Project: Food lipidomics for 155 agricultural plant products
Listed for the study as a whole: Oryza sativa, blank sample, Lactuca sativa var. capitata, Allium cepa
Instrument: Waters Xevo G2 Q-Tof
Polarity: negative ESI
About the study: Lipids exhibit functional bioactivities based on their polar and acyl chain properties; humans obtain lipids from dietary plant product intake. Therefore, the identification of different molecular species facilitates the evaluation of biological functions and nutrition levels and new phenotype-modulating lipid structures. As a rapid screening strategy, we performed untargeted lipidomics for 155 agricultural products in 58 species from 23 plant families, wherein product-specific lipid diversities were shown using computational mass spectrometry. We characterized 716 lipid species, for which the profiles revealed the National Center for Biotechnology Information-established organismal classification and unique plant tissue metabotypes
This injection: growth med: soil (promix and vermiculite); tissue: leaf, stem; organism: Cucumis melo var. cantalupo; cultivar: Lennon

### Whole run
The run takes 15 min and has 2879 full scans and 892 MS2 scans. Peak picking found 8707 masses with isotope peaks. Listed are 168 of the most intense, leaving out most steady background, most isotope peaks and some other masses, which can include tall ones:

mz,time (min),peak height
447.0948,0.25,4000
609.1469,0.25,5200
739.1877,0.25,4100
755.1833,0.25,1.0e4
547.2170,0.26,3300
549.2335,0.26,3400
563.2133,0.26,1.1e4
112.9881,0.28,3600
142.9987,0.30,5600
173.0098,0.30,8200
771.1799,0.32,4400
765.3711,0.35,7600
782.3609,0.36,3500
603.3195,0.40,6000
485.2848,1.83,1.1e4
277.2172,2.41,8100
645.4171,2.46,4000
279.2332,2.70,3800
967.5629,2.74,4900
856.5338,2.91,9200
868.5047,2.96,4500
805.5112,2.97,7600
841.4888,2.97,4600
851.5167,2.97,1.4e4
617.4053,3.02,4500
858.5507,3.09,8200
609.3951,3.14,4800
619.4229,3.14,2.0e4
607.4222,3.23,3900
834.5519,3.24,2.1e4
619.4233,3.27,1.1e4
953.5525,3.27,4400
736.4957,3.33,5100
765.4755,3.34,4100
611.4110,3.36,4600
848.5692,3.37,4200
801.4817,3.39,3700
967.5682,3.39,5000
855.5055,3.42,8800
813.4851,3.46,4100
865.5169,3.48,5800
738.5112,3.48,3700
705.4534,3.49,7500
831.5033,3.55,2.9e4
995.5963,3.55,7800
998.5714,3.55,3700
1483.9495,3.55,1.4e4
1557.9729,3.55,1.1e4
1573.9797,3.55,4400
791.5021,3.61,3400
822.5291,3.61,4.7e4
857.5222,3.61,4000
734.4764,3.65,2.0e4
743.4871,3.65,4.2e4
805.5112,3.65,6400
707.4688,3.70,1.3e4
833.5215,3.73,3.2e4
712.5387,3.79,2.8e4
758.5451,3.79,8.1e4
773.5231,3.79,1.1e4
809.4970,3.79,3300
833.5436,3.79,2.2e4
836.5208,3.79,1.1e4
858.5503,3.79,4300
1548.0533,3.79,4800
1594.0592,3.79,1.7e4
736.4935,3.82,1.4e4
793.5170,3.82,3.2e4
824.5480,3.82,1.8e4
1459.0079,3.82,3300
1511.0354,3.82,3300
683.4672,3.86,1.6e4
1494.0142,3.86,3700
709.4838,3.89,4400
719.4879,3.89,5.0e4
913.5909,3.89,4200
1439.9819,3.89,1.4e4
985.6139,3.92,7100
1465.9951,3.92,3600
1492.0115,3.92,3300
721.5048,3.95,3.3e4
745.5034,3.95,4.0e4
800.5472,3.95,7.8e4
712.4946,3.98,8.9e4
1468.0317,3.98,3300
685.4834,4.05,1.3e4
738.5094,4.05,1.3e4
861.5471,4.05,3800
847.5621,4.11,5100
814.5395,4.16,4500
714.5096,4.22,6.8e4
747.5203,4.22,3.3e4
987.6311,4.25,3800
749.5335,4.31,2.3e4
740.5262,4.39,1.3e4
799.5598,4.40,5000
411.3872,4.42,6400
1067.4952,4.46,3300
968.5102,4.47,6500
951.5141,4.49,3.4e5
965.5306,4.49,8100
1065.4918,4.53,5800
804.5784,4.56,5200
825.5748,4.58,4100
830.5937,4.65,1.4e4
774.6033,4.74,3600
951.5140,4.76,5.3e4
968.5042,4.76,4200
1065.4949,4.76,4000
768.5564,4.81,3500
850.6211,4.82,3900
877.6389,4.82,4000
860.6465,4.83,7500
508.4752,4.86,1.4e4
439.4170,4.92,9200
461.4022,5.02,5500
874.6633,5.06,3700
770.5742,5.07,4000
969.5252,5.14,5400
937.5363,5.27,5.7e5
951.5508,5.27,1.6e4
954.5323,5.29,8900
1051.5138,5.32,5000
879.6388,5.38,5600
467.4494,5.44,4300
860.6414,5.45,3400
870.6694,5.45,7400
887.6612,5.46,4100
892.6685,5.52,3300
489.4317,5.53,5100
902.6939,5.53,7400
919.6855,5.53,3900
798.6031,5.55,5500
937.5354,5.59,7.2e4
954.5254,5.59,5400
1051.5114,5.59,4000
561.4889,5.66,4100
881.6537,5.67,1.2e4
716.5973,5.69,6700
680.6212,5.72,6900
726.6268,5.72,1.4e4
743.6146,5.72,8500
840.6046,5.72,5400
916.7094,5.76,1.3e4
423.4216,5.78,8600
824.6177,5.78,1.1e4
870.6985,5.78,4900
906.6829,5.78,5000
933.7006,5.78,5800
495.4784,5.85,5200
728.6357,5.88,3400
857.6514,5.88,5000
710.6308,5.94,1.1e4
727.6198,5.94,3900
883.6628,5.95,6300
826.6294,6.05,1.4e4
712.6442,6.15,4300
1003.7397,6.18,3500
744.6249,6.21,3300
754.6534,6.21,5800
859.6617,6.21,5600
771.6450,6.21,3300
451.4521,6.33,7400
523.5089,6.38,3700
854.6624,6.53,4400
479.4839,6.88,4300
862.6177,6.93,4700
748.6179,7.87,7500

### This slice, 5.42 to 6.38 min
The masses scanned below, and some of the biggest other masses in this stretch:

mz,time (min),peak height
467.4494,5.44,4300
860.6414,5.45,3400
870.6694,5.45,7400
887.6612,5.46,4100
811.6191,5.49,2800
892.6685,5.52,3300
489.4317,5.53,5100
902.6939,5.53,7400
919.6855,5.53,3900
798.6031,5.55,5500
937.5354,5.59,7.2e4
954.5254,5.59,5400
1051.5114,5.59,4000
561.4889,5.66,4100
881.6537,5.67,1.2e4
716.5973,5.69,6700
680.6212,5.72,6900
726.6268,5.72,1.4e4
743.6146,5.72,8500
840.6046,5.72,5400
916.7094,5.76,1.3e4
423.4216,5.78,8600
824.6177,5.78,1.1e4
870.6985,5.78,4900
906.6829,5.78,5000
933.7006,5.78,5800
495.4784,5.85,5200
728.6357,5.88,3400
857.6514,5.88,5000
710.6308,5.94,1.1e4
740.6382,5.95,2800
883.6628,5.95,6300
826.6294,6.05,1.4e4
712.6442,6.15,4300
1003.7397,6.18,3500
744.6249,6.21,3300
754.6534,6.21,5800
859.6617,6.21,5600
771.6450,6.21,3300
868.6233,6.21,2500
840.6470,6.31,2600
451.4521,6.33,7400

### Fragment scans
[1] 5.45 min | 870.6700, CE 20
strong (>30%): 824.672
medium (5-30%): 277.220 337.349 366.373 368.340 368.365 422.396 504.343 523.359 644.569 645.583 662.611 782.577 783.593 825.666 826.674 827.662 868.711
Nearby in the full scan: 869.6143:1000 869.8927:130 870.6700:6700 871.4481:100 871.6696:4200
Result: Ion formula probably C49H92NO11-.

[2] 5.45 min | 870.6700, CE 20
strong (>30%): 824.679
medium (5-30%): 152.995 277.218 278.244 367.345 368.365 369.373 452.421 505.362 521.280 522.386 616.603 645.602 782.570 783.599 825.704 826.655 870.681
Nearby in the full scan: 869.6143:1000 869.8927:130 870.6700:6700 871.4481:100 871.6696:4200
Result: Composition C49H92NO11-; not identified further. A better scan would help confirm this.

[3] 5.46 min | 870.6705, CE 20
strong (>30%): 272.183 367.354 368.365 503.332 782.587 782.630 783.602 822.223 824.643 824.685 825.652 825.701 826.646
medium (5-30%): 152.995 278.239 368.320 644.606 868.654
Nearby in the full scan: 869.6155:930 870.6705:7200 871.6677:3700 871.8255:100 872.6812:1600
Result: Ion formula probably C49H92NO11-.

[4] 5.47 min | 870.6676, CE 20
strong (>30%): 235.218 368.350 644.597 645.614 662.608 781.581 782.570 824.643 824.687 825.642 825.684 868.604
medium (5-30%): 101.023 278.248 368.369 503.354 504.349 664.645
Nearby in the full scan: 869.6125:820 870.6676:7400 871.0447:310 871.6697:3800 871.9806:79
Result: Composition C49H92NO11-; not identified further. A better scan would help confirm this.

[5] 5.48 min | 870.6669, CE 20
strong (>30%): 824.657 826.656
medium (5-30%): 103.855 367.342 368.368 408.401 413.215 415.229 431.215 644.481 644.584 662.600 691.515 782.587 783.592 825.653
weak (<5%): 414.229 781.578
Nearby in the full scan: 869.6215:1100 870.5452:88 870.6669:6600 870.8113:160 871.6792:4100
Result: Ion formula probably C49H92NO11-. Estimated probability 0.70.
Annotated peaks: 414.229 C24H32NO5-; 415.229 C28H31O3-; 644.584 C38H78NO6-; 662.600 C46H78O2-•; 781.578 C45H81O10-; 782.587 C45H82O10-•; 824.657 C48H90NO9-; 826.656 C48H90O10-•

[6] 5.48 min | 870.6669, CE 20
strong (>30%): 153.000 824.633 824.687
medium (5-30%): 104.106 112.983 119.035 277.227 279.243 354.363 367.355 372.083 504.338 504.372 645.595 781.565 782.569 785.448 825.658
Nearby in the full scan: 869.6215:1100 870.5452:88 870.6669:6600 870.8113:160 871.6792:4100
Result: Ion formula probably C49H92NO11-. A better scan would help confirm this.

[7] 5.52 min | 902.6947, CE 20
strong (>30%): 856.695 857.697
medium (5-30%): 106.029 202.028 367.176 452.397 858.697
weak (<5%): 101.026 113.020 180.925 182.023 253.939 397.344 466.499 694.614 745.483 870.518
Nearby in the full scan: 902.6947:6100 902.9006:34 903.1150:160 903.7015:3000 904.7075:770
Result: Composition C50H96NO12-; not identified further.

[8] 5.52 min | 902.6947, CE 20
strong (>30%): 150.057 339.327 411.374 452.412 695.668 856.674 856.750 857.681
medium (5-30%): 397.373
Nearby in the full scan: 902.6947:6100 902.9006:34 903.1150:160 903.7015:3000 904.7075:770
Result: Ion formula probably C50H96NO12-. Estimated probability 0.59.
Annotated peaks: 150.057 C8H8NO2-; 339.327 C22H43O2-; 397.373 C28H47N-•; 452.412 C28H54NO3-; 695.668 C48H87O2-

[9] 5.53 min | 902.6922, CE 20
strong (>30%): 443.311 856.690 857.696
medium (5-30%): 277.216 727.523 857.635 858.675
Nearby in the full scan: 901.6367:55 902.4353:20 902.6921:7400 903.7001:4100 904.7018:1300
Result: Likely the lipid HexCer 43:1;O4 (C49H95NO10, [M+HCOO]-). A better scan would help confirm this. Estimated probability 0.88.
Annotated peaks: 277.216 C18H29O2-; 727.523 C40H73NO10-•; 856.690 C49H94NO10-; 857.635 C48H89O12-

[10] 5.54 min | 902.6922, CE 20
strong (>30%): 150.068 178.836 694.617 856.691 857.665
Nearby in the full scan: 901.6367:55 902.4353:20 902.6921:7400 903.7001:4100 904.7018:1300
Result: [M+HCOO]- of HexCer 43:1;O4, C49H95NO10. A better scan would help confirm this. Estimated probability 0.92.
Annotated peaks: 150.068 C9H10O2-•; 856.691 C49H94NO10-; 857.665 C48H91NO11-•

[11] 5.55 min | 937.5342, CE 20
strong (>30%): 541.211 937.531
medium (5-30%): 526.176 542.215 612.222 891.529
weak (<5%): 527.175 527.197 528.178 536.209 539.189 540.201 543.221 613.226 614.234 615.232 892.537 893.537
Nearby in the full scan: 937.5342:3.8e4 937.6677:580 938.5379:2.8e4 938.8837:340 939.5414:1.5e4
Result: Losses from the precursor: CO2 to 893.537, CH2O2 to 891.529. No confident formula. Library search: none.

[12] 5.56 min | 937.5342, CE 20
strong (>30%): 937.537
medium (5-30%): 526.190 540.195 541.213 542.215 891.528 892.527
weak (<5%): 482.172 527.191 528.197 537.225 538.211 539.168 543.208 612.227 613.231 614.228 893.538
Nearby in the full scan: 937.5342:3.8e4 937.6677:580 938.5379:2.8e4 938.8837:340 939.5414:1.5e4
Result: Losses from the precursor: CO2 to 893.538, CH2O2 to 891.528. No confident formula. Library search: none.

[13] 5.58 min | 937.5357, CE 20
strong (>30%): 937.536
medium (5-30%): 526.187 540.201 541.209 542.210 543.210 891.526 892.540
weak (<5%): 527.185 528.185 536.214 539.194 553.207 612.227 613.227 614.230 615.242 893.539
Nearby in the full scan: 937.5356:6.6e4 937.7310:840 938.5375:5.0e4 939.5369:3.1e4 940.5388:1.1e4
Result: Losses from the precursor: CO2 to 893.539, CH2O2 to 891.526. No confident formula. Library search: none.

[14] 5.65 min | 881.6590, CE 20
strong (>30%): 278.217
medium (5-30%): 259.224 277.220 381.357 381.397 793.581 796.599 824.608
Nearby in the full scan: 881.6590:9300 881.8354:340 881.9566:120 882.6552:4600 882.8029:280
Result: Ion formula probably C54H89O9-. A better scan would help confirm this.

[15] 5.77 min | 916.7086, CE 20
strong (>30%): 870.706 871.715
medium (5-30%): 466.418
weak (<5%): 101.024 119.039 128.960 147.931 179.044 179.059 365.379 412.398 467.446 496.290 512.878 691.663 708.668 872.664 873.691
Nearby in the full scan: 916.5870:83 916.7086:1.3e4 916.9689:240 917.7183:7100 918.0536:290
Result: Composition C51H98NO12-; not identified further. A better scan would help confirm this. Estimated probability 0.95.
Annotated peaks: 101.024 C4H5O3-; 466.418 C33H54O-•; 467.446 C30H59O3-; 870.706 C50H96NO10-

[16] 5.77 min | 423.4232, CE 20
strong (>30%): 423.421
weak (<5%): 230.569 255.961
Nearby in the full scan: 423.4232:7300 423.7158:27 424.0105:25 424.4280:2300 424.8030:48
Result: Ion formula probably C28H55O2-. A better scan would help confirm this.

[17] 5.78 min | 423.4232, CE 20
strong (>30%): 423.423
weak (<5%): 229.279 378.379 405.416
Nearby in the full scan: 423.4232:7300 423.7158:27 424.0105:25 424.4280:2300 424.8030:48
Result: Ion formula probably C28H55O2-.

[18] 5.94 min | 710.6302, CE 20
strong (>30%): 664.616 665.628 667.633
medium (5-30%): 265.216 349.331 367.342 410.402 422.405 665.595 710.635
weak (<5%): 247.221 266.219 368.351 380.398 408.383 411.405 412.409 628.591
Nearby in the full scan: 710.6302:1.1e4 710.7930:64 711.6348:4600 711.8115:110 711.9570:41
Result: Composition C43H84NO6-; not identified further. A better scan would help confirm this.

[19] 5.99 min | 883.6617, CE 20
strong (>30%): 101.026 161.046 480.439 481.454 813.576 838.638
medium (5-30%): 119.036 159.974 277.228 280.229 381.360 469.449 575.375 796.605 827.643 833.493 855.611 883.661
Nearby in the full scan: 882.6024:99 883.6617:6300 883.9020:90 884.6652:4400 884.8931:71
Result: Ion formula probably C54H91O9-. A better scan would help confirm this. Much of the strong signal is not assigned to this ion.

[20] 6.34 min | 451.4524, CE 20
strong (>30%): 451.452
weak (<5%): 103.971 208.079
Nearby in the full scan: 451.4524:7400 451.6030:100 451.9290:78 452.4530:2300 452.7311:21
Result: Ion formula probably C30H59O2-. A better scan would help confirm this.

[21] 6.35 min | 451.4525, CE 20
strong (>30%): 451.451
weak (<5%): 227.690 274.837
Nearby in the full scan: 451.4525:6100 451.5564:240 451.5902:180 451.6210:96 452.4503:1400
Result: Ion formula probably C30H59O2-. A better scan would help confirm this.

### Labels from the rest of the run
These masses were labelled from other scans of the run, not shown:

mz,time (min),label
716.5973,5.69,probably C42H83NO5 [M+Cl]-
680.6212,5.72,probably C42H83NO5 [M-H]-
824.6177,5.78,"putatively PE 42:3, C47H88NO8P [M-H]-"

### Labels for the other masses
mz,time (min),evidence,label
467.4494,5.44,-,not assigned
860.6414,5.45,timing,probably [M+Cl]- of the molecule that gives 870.6694 (tentatively C48H91NO9)
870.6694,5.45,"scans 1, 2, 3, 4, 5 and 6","tentatively C49H92NO11-, which with 860.6414 and 887.6612 fits [M+HCOO]- of C48H91NO9"
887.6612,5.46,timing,probably [M+NO3]- of the molecule that gives 870.6694 (tentatively C48H91NO9)
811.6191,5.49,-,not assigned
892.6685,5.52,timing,probably [M+Cl]- of the molecule that gives 902.6939 (likely HexCer 43:1;O4)
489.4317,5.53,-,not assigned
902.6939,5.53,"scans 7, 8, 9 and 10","likely HexCer 43:1;O4, C49H95NO10 [M+HCOO]-"
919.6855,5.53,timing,probably [M+NO3]- of the molecule that gives 902.6939 (likely HexCer 43:1;O4)
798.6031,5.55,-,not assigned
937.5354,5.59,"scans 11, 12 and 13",not assigned
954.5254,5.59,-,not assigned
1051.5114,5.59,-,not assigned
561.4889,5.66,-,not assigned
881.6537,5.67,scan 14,tentatively C54H89O9-
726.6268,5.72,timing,probably [M+HCOO]- of the molecule that gives 680.6212 (C42H83NO5)
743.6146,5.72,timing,probably [M+NO3]- of the molecule that gives 680.6212 (C42H83NO5)
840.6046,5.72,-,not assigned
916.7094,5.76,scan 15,"probably C51H98NO12-, which with 870.6985, 906.6829 and 933.7006 fits [M+HCOO]- of C50H97NO10"
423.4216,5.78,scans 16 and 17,tentatively C28H55O2-
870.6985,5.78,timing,probably [M-H]- of the molecule that gives 916.7094 (C50H97NO10)
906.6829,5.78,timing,probably [M+Cl]- of the molecule that gives 916.7094 (C50H97NO10)
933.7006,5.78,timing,probably [M+NO3]- of the molecule that gives 916.7094 (C50H97NO10)
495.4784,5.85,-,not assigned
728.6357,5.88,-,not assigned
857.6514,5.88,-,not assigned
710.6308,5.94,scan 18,probably C43H84NO6-
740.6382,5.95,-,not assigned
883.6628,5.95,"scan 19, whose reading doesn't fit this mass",not assigned
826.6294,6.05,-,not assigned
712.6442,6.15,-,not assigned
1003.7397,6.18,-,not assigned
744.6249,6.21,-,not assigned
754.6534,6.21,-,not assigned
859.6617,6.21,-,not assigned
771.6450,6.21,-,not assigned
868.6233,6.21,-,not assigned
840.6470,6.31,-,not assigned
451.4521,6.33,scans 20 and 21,tentatively C30H59O2-

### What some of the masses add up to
- At 5.45 min, 3 masses probably come from one molecule, C48H91NO9: 870.6694 [M+HCOO]-, 860.6414 [M+Cl]- and 887.6612 [M+NO3]-.
- At 5.53 min, 3 masses probably come from one molecule, likely HexCer 43:1;O4 (C49H95NO10): 902.6939 [M+HCOO]-, 892.6685 [M+Cl]- and 919.6855 [M+NO3]-.
- At 5.72 min, 3 masses probably come from one molecule, C42H83NO5: 680.6212 [M-H]-, 726.6268 [M+HCOO]- and 743.6146 [M+NO3]-.
- At 5.76 min, 4 masses probably come from one molecule, C50H97NO10: 916.7094 [M+HCOO]-, 870.6985 [M-H]-, 906.6829 [M+Cl]- and 933.7006 [M+NO3]-.